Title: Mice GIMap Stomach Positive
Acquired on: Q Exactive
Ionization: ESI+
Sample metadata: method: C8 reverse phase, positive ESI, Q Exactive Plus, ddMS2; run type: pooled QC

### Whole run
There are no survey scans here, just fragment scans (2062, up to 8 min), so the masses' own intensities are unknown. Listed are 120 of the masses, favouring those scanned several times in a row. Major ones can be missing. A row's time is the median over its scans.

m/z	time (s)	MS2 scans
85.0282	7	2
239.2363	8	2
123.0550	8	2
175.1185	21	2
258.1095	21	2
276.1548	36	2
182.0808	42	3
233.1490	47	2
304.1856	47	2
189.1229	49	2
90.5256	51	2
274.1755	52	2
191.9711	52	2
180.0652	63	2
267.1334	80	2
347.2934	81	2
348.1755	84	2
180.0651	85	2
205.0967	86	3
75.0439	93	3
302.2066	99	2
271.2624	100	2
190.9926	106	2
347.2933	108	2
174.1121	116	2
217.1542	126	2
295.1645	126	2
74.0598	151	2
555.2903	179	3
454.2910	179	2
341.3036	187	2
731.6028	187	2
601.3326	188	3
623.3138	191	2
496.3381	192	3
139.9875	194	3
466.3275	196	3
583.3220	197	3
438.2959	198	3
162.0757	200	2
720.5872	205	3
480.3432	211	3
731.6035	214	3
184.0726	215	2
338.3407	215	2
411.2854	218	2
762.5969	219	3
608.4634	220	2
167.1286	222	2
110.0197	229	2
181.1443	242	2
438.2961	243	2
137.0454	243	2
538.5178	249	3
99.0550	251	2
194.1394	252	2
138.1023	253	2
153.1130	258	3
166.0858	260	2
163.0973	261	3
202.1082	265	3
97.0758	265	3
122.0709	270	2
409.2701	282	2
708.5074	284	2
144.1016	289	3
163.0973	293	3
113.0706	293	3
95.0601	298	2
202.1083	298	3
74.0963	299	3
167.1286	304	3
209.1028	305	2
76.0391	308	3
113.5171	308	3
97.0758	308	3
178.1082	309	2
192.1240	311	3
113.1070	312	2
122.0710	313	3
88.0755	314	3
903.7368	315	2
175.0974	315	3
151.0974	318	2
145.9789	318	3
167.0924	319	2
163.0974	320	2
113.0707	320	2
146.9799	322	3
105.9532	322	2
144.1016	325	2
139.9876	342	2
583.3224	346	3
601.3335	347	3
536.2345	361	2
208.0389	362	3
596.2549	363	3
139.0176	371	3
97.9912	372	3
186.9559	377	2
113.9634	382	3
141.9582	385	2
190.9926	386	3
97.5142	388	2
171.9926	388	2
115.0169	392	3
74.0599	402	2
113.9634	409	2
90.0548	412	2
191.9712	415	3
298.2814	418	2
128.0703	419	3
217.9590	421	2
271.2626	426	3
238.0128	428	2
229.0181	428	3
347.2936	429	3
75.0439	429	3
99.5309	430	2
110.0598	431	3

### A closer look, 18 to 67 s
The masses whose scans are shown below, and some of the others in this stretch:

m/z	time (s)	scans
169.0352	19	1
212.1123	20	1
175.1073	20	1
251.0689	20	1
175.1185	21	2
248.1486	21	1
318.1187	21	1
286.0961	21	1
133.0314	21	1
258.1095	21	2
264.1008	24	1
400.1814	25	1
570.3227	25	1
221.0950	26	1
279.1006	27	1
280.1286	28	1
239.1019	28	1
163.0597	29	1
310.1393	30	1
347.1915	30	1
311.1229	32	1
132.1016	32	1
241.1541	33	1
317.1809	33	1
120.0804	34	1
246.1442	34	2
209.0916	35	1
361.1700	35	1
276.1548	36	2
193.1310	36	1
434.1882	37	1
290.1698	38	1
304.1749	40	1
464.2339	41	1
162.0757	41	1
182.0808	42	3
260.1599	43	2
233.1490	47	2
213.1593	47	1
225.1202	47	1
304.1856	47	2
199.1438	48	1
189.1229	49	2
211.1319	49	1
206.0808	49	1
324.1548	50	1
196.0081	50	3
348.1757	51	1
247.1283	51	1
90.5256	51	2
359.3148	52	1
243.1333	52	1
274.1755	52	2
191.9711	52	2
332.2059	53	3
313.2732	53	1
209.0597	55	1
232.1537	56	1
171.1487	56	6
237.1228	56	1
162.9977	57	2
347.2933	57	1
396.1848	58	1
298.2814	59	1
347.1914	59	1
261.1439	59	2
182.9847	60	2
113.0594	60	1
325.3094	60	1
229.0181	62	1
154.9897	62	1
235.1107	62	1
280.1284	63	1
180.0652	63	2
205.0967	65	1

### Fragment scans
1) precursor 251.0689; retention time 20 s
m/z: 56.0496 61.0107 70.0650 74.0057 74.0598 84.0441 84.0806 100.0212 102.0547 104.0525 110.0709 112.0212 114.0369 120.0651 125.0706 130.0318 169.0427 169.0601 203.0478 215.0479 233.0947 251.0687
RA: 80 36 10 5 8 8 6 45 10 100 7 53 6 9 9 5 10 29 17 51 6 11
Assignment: Ion formula C8H15N2O5S+; adduct and structure open.
Assigned peaks: 251.0687 = C8H15N2O5S+ (precursor) | 215.0479 = C8H11N2O3S+ (2 H2O lost) | 203.0478 = C7H11N2O3S+ (CH4O2 lost) | 169.0601 = C7H9N2O3+ | 169.0427 = C7H9N2OS+ | 130.0318 = C5H8NOS+ | 125.0706 = C6H9N2O+ | 120.0651 = C4H10NO3+ | 114.0369 = C5H8NS+ | 112.0212 = C5H6NS+ | 104.0525 = C4H10NS+ | 102.0547 = C4H8NO2+ | 100.0212 = C4H6NS+ | 84.0806 = C5H10N+ | 84.0441 = C4H6NO+ | 74.0598 = C3H8NO+ | 74.0057 = C2H4NS+ | 70.0650 = C4H8N+ | 61.0107 = C2H5S+ | 56.0496 = C3H6N+

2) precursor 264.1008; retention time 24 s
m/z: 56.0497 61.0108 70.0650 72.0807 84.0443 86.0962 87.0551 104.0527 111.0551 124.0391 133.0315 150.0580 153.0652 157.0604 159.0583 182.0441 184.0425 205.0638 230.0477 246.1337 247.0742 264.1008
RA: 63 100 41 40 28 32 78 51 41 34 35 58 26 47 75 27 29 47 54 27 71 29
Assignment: C9H18N3O4S+; most likely C9H17N3O4S as [M+H]+. No structure assigned. Class: Carboxylic acids and derivatives.
Assigned peaks: 264.1008 = C9H18N3O4S+ (precursor) | 247.0742 = C9H15N2O4S+ (NH3 lost) | 205.0638 = C7H13N2O3S+ (C2H5NO lost) | 184.0425 = C8H10NO2S+ | 159.0583 = C6H11N2OS+ | 157.0604 = C6H9N2O3+ | 153.0652 = C7H9N2O2+ | 150.0580 = C5H12NO2S+ | 133.0315 = C5H9O2S+ | 124.0391 = C6H6NO2+ | 111.0551 = C5H7N2O+ | 104.0527 = C4H10NS+ | 87.0551 = C3H7N2O+ | 86.0962 = C5H12N+ | 84.0443 = C4H6NO+ | 72.0807 = C4H10N+ | 70.0650 = C4H8N+ | 61.0108 = C2H5S+ | 56.0497 = C3H6N+
Ranked candidates for C9H17N3O4S [M+H]+: 0.47 Asn-Met, CSCCC(NC(=O)C(N)CC(N)=O)C(=O)O | 0.53 something else

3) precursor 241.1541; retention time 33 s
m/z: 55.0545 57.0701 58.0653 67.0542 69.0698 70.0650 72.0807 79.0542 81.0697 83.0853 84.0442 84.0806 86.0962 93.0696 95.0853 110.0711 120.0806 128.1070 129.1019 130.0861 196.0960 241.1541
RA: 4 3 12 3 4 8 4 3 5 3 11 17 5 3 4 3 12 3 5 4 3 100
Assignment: Best ion formula, uncertain: C12H21N2O3+.
Assigned peaks: 241.1541 = C12H21N2O3+ (precursor) | 196.0960 = C10H14NO3+ (C2H7N lost) | 130.0861 = C6H12NO2+ | 129.1019 = C6H13N2O+ | 128.1070 = C7H14NO+ | 120.0806 = C8H10N+ | 95.0853 = C7H11+ | 93.0696 = C7H9+ | 86.0962 = C5H12N+ | 84.0806 = C5H10N+ | 84.0442 = C4H6NO+ | 83.0853 = C6H11+ | 81.0697 = C6H9+ | 79.0542 = C6H7+ | 72.0807 = C4H10N+ | 70.0650 = C4H8N+ | 69.0698 = C5H9+ | 67.0542 = C5H7+ | 58.0653 = C3H8N+ | 57.0701 = C4H9+ | 55.0545 = C4H7+

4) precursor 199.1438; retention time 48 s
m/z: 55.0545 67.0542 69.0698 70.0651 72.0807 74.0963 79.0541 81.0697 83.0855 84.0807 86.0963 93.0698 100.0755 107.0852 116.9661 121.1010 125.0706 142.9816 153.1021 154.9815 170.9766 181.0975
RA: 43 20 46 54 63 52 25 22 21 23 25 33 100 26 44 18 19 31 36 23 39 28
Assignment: Ion formula C10H19N2O2+; adduct and structure open.
Assigned peaks: 153.1021 = C8H13N2O+ (C2H6O lost) | 125.0706 = C6H9N2O+ (C4H10O lost) | 121.1010 = C9H13+ (CH6N2O2 lost) | 107.0852 = C8H11+ (C2H8N2O2 lost) | 100.0755 = C5H10NO+ (C5H9NO lost) | 93.0698 = C7H9+ | 86.0963 = C5H12N+ | 84.0807 = C5H10N+ | 83.0855 = C6H11+ | 81.0697 = C6H9+ | 79.0541 = C6H7+ | 74.0963 = C4H12N+ | 72.0807 = C4H10N+ | 70.0651 = C4H8N+ | 69.0698 = C5H9+ | 67.0542 = C5H7+ | 55.0545 = C4H7+

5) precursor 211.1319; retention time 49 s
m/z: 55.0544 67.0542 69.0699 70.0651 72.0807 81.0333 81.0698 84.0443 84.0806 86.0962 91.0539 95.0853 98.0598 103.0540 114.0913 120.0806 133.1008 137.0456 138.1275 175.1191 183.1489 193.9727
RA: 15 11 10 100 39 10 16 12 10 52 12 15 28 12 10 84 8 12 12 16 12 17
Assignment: By mass alone: 138.1275 C9H16N+, 137.0456 C5H5N4O+, 133.1008 C10H13+, 95.0853 C7H11+, 91.0539 C7H7+, 86.0962 C5H12N+, 81.0698 C6H9+, 81.0333 C5H5O+, 72.0807 C4H10N+, 69.0699 C5H9+, 67.0542 C5H7+, 55.0544 C4H7+.

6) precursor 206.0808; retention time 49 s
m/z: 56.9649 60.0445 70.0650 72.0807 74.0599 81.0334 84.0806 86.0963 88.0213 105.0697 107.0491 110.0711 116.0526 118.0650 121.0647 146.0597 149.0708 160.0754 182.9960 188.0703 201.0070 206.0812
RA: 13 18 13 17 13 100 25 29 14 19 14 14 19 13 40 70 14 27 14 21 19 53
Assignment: Ion formula C11H12NO3+; adduct and structure open.
Assigned peaks: 206.0812 = C11H12NO3+ (precursor) | 188.0703 = C11H10NO2+ (H2O lost) | 160.0754 = C10H10NO+ (CH2O2 lost) | 146.0597 = C9H8NO+ (C2H4O2 lost) | 121.0647 = C8H9O+ (C3H3NO2 lost) | 118.0650 = C8H8N+ (C3H4O3 lost) | 107.0491 = C7H7O+ (C4H5NO2 lost) | 105.0697 = C8H9+ | 81.0334 = C5H5O+ | 74.0599 = C3H8NO+ | 70.0650 = C4H8N+ | 60.0445 = C2H6NO+

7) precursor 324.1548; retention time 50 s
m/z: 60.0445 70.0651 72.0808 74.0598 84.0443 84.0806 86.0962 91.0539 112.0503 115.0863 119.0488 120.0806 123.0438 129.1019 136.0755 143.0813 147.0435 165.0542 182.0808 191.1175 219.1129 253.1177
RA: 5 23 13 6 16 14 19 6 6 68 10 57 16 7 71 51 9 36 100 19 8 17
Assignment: [M+H]+ of C15H21N3O5; a weak lead is Ala-Ala-Tyr, CC(N)C(=O)NC(C)C(=O)NC(Cc1ccc(O)cc1)C(=O)O or something close to it.
Assigned peaks: 253.1177 = C12H17N2O4+ (C3H5NO lost) | 219.1129 = C12H15N2O2+ | 191.1175 = C11H15N2O+ | 182.0808 = C9H12NO3+ | 165.0542 = C9H9O3+ | 147.0435 = C9H7O2+ | 143.0813 = C6H11N2O2+ | 136.0755 = C8H10NO+ | 129.1019 = C6H13N2O+ | 123.0438 = C7H7O2+ | 120.0806 = C8H10N+ | 119.0488 = C8H7O+ | 115.0863 = C5H11N2O+ | 112.0503 = C4H6N3O+ | 91.0539 = C7H7+ | 86.0962 = C5H12N+ | 84.0806 = C5H10N+ | 84.0443 = C4H6NO+ | 74.0598 = C3H8NO+ | 72.0808 = C4H10N+ | 70.0651 = C4H8N+ | 60.0445 = C2H6NO+

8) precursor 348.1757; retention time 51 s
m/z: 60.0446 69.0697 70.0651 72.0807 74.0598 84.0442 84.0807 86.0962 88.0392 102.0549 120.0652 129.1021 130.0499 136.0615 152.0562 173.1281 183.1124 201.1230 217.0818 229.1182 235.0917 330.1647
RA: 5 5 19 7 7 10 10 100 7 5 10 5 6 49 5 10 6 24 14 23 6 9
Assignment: [M+H]+ of C14H25N3O7; a weak lead is Ile-Asp-Thr, CCC(C)C(N)C(=O)NC(CC(=O)O)C(=O)NC(C(=O)O)C(C)O or something close to it.
Assigned peaks: 330.1647 = C14H24N3O6+ (H2O lost) | 235.0917 = C8H15N2O6+ | 229.1182 = C10H17N2O4+ | 217.0818 = C8H13N2O5+ | 201.1230 = C9H17N2O3+ | 183.1124 = C9H15N2O2+ | 173.1281 = C8H17N2O2+ | 130.0499 = C5H8NO3+ | 129.1021 = C6H13N2O+ | 120.0652 = C4H10NO3+ | 102.0549 = C4H8NO2+ | 88.0392 = C3H6NO2+ | 86.0962 = C5H12N+ | 84.0807 = C5H10N+ | 84.0442 = C4H6NO+ | 74.0598 = C3H8NO+ | 72.0807 = C4H10N+ | 70.0651 = C4H8N+ | 69.0697 = C5H9+ | 60.0446 = C2H6NO+
Ranked candidates for C14H25N3O7 [M+H]+: 0.35 Ile-Asp-Thr, CCC(C)C(N)C(=O)NC(CC(=O)O)C(=O)NC(C(=O)O)C(C)O | 0.05 Leu-Asp-Thr, CC(C)CC(N)C(=O)NC(CC(=O)O)C(=O)NC(C(=O)O)C(C)O | 0.60 something else

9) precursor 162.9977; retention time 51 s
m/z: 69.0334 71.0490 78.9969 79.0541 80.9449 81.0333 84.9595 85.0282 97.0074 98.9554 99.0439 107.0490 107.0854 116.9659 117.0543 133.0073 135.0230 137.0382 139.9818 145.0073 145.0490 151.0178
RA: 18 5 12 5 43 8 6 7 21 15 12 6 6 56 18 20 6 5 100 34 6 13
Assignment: Unknown.

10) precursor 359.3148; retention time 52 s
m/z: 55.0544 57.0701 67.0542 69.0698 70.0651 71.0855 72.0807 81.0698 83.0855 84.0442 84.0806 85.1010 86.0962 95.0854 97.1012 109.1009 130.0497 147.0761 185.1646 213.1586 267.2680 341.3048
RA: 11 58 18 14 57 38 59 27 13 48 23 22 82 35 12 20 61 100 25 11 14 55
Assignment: Precursor loses H2O to 341.3048. By mass alone: 147.0761 C5H11N2O3+, 130.0497 C5H8NO3+, 109.1009 C8H13+, 97.1012 C7H13+, 95.0854 C7H11+, 86.0962 C5H12N+, 85.1010 C6H13+, 84.0806 C5H10N+, 84.0442 C4H6NO+, 83.0855 C6H11+, 81.0698 C6H9+, 72.0807 C4H10N+, 71.0855 C5H11+, 70.0651 C4H8N+, 69.0698 C5H9+, 67.0542 C5H7+, 57.0701 C4H9+, 55.0544 C4H7+.

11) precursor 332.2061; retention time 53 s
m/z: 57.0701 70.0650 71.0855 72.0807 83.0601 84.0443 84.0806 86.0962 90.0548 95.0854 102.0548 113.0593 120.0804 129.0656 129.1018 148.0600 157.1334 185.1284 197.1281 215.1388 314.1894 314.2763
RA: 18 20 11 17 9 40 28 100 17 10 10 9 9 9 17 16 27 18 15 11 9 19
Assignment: Best ion formula, uncertain: C16H30NO6+. This scan alone may not settle the call.
Assigned peaks: 148.0600 = C5H10NO4+ | 120.0804 = C8H10N+ | 113.0593 = C6H9O2+ | 102.0548 = C4H8NO2+ | 95.0854 = C7H11+ | 90.0548 = C3H8NO2+ | 86.0962 = C5H12N+ | 84.0806 = C5H10N+ | 84.0443 = C4H6NO+ | 72.0807 = C4H10N+ | 71.0855 = C5H11+ | 70.0650 = C4H8N+ | 57.0701 = C4H9+

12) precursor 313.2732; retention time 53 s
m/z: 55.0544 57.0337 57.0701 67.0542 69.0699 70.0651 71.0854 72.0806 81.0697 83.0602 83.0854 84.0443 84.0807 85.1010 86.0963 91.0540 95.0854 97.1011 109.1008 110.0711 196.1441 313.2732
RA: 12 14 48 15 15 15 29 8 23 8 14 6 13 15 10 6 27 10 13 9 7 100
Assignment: By mass alone: 110.0711 C5H8N3+, 109.1008 C8H13+, 97.1011 C7H13+, 95.0854 C7H11+, 91.0540 C7H7+, 86.0963 C5H12N+, 85.1010 C6H13+, 84.0807 C5H10N+, 84.0443 C4H6NO+, 83.0854 C6H11+, 83.0602 C4H7N2+, 81.0697 C6H9+, 72.0806 C4H10N+, 71.0854 C5H11+, 70.0651 C4H8N+, 69.0699 C5H9+, 67.0542 C5H7+, 57.0701 C4H9+, 57.0337 C3H5O+, 55.0544 C4H7+.

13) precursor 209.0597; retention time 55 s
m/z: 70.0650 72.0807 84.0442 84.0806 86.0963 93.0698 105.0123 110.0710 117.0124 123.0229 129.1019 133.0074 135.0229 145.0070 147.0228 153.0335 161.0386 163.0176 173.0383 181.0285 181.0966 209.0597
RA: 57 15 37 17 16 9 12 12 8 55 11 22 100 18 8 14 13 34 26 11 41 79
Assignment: Precursor loses C2H4 to 181.0285, 2 H2O to 173.0383, C2H6O to 163.0176, SO3 to 129.1019. By mass alone: 129.1019 C6H13N2O+, 86.0963 C5H12N+, 84.0806 C5H10N+, 84.0442 C4H6NO+, 72.0807 C4H10N+, 70.0650 C4H8N+.

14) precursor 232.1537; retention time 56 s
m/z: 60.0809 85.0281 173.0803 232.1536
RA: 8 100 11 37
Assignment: Ion formula C11H22NO4+; adduct and structure open.
Assigned peaks: 232.1536 = C11H22NO4+ (precursor) | 173.0803 = C8H13O4+ (C3H9N lost) | 85.0281 = C4H5O2+ | 60.0809 = C3H10N+

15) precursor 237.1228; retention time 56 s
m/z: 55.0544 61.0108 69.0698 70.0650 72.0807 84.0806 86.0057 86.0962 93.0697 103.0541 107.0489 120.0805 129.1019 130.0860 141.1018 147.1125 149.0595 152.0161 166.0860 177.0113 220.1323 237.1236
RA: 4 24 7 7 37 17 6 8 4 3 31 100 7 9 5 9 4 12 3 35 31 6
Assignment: C12H17N2O3+; most likely C12H16N2O3 as [M+H]+. No structure assigned.
Assigned peaks: 237.1236 = C12H17N2O3+ (precursor) | 141.1018 = C7H13N2O+ (C5H4O2 lost) | 130.0860 = C6H12NO2+ | 129.1019 = C6H13N2O+ | 120.0805 = C8H10N+ | 107.0489 = C7H7O+ | 86.0962 = C5H12N+ | 84.0806 = C5H10N+ | 72.0807 = C4H10N+ | 70.0650 = C4H8N+ | 69.0698 = C5H9+

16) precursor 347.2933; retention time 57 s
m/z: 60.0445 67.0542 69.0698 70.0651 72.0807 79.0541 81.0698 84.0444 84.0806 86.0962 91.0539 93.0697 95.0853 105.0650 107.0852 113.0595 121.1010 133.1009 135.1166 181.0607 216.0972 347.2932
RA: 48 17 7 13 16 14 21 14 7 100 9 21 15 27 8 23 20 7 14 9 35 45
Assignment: By mass alone: 135.1166 C10H15+, 133.1009 C10H13+, 121.1010 C9H13+, 113.0595 C6H9O2+, 107.0852 C8H11+, 95.0853 C7H11+, 93.0697 C7H9+, 91.0539 C7H7+, 86.0962 C5H12N+, 84.0806 C5H10N+, 84.0444 C4H6NO+, 81.0698 C6H9+, 79.0541 C6H7+, 72.0807 C4H10N+, 70.0651 C4H8N+, 69.0698 C5H9+, 67.0542 C5H7+, 60.0445 C2H6NO+.

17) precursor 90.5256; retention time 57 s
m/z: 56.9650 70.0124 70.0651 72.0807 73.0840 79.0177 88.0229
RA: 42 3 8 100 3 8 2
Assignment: Not annotated.

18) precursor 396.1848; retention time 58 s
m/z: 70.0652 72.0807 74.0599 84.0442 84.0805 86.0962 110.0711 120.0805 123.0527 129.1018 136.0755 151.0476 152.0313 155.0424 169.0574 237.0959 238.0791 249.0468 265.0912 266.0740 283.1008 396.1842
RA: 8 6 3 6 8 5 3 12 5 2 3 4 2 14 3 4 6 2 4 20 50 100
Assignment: C15H27N5NaO6+; most likely C15H27N5O6 as [M+Na]+. No structure assigned. Class: Polypeptides.
Assigned peaks: 396.1842 = C15H27N5NaO6+ (precursor) | 283.1008 = C9H16N4NaO5+ | 266.0740 = C9H13N3NaO5+ | 238.0791 = C8H13N3NaO4+ | 237.0959 = C8H14N4NaO3+ | 169.0574 = C5H10N2NaO3+ | 155.0424 = C4H8N2NaO3+ | 151.0476 = C5H8N2NaO2+ | 136.0755 = C8H10NO+ | 123.0527 = C4H8N2NaO+ | 120.0805 = C8H10N+ | 110.0711 = C5H8N3+ | 86.0962 = C5H12N+ | 84.0805 = C5H10N+ | 84.0442 = C4H6NO+ | 74.0599 = C3H8NO+ | 72.0807 = C4H10N+ | 70.0652 = C4H8N+

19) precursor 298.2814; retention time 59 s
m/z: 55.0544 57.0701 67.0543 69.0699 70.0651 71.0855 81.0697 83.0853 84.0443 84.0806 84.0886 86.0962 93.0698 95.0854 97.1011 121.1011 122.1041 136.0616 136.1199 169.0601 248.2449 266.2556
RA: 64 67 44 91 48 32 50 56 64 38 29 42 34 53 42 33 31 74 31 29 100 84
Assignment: Precursor loses CH4O to 266.2556. By mass alone: 97.1011 C7H13+, 95.0854 C7H11+, 93.0698 C7H9+, 86.0962 C5H12N+, 84.0806 C5H10N+, 84.0443 C4H6NO+, 83.0853 C6H11+, 81.0697 C6H9+, 71.0855 C5H11+, 70.0651 C4H8N+, 69.0699 C5H9+, 67.0543 C5H7+, 57.0701 C4H9+, 55.0544 C4H7+.

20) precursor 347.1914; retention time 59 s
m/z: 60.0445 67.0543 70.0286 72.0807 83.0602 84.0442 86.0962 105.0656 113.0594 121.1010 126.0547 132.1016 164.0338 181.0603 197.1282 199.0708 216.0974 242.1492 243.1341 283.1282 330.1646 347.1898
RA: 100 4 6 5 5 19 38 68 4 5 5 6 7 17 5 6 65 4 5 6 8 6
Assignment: C14H27N4O6+; most likely C14H26N4O6 as [M+H]+. No structure assigned.
Assigned peaks: 347.1898 = C14H27N4O6+ (precursor) | 330.1646 = C14H24N3O6+ (NH3 lost) | 283.1282 = C13H19N2O5+ | 243.1341 = C11H19N2O4+ | 242.1492 = C11H20N3O3+ | 216.0974 = C8H14N3O4+ | 199.0708 = C8H11N2O4+ | 197.1282 = C10H17N2O2+ | 181.0603 = C8H9N2O3+ | 164.0338 = C8H6NO3+ | 132.1016 = C6H14NO2+ | 126.0547 = C6H8NO2+ | 121.1010 = C9H13+ | 113.0594 = C6H9O2+ | 105.0656 = C3H9N2O2+ | 86.0962 = C5H12N+ | 84.0442 = C4H6NO+ | 83.0602 = C4H7N2+ | 72.0807 = C4H10N+ | 70.0286 = C3H4NO+ | 60.0445 = C2H6NO+
Ranked candidates for C14H26N4O6 [M+H]+: 0.27 Ser-Gln-Leu, CC(C)CC(NC(=O)C(CCC(N)=O)NC(=O)C(N)CO)C(=O)O | 0.08 Ser-Gln-Ile, CCC(C)C(NC(=O)C(CCC(N)=O)NC(=O)C(N)CO)C(=O)O | 0.65 something else

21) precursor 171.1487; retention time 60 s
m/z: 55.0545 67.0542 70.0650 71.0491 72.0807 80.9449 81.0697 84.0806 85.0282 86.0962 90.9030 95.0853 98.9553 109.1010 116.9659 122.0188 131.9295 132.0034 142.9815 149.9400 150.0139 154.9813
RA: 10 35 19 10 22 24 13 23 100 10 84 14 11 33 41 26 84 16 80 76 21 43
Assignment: Ion formula C9H19N2O+; adduct and structure open. This scan alone may not settle the call. Some main peaks are unassigned, so the spectrum may be mixed.

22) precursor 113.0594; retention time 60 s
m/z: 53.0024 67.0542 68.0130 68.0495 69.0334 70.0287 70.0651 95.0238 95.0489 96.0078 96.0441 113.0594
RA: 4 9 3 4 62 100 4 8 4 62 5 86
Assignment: C6H9O2+; most likely C6H8O2 as [M+H]+. No structure assigned.

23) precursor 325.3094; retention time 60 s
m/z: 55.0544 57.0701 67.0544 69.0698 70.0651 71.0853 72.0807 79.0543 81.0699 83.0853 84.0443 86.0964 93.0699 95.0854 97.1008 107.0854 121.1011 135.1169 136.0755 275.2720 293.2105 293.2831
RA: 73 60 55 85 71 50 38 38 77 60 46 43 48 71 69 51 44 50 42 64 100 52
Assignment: Precursor loses CH4O to 293.2831. By mass alone: 121.1011 C9H13+, 107.0854 C8H11+, 97.1008 C7H13+, 95.0854 C7H11+, 93.0699 C7H9+, 86.0964 C5H12N+, 84.0443 C4H6NO+, 83.0853 C6H11+, 81.0699 C6H9+, 79.0543 C6H7+, 72.0807 C4H10N+, 71.0853 C5H11+, 70.0651 C4H8N+, 69.0698 C5H9+, 67.0544 C5H7+, 57.0701 C4H9+, 55.0544 C4H7+.

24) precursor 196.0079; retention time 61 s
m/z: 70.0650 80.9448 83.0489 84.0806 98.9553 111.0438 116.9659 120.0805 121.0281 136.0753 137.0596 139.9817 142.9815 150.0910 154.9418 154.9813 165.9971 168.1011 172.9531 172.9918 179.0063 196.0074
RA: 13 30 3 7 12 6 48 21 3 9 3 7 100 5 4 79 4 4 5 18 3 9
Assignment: Likely metal adduct ion.

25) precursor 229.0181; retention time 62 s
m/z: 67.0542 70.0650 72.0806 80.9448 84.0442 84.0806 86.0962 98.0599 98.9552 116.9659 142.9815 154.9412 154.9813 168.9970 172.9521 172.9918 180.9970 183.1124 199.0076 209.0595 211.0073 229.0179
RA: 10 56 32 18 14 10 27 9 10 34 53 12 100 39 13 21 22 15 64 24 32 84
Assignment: Precursor loses H2O to 211.0073, CH2O to 199.0076, C2H4O2 to 168.9970. By mass alone: 67.0542 C5H7+.

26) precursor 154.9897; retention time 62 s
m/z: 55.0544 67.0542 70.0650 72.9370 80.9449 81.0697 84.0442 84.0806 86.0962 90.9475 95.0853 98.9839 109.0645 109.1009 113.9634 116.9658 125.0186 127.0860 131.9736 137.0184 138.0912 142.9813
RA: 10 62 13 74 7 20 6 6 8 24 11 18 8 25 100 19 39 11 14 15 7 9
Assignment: Reads as iron adduct ion (FeC4H7N2O+).

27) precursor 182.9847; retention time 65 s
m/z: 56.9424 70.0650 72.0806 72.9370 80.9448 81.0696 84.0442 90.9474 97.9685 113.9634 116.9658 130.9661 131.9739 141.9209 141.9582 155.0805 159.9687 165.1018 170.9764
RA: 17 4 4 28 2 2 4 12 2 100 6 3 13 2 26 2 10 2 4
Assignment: Likely inorganic or metal-containing ion.

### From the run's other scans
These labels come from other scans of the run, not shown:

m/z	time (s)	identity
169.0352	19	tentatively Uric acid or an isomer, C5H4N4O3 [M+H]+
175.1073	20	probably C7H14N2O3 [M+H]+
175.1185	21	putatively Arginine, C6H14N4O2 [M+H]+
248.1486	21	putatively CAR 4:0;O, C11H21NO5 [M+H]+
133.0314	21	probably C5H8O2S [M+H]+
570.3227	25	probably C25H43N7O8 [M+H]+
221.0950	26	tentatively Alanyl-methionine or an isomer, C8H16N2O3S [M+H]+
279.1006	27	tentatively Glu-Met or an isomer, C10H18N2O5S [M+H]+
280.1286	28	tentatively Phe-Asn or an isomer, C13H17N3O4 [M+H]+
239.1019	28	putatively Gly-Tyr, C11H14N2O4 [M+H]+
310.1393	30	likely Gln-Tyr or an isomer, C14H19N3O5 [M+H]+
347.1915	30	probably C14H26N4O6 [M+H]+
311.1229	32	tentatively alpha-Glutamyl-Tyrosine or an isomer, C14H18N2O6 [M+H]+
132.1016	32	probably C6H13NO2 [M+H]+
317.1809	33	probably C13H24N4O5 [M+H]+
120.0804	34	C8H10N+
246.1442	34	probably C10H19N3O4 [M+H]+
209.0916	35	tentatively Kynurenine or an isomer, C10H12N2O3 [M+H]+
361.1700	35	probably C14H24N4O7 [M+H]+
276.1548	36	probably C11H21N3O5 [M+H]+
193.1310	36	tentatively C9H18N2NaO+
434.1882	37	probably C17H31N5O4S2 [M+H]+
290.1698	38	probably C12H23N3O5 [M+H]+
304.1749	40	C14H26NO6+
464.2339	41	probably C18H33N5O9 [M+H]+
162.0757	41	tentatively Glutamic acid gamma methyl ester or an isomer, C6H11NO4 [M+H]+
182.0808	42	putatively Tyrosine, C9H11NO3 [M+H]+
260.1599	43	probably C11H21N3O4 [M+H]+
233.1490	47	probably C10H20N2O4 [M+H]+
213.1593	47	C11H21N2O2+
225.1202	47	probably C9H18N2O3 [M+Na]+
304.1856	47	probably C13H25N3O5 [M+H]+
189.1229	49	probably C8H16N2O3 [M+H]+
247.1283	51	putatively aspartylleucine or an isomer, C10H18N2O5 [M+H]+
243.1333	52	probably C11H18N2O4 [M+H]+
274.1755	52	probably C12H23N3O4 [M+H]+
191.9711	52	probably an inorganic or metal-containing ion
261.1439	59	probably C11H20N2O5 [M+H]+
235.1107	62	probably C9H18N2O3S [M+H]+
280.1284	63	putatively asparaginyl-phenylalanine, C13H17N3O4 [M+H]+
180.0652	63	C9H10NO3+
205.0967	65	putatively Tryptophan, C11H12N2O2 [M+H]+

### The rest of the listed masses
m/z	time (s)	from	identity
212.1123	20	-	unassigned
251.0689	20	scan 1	C8H15N2O5S+
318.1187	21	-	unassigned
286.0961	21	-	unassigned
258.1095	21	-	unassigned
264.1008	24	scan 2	probably C9H17N3O4S [M+H]+
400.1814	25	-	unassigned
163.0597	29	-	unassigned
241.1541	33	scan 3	tentatively C12H21N2O3+
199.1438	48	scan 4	C10H19N2O2+
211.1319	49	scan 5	unassigned
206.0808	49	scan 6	C11H12NO3+
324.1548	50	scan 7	tentatively Ala-Ala-Tyr or an isomer, C15H21N3O5 [M+H]+
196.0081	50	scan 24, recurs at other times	probably a metal adduct ion (perhaps background, or a peak's tail)
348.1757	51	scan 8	tentatively Ile-Asp-Thr or an isomer, C14H25N3O7 [M+H]+
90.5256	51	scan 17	unassigned
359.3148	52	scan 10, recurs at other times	unassigned (perhaps background, or a peak's tail)
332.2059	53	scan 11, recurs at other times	tentatively C16H30NO6+ (perhaps background, or a peak's tail)
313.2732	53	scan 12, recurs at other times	unassigned (perhaps background, or a peak's tail)
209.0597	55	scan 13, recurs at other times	unassigned (perhaps background, or a peak's tail)
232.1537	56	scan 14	C11H22NO4+
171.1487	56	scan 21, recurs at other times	probably C9H19N2O+ (the spectrum may be mixed) (perhaps background, or a peak's tail)
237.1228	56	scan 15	probably C12H16N2O3 [M+H]+
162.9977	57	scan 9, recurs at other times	unassigned (perhaps background, or a peak's tail)
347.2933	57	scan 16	unassigned
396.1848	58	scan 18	probably C15H27N5O6 [M+Na]+
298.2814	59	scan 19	unassigned
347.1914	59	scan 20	probably C14H26N4O6 [M+H]+
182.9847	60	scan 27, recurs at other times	probably an inorganic or metal-containing ion (perhaps background, or a peak's tail)
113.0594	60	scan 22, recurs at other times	probably C6H8O2 [M+H]+ (perhaps background, or a peak's tail)
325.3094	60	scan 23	unassigned
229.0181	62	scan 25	unassigned
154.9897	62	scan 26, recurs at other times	probably an iron adduct ion (perhaps background, or a peak's tail)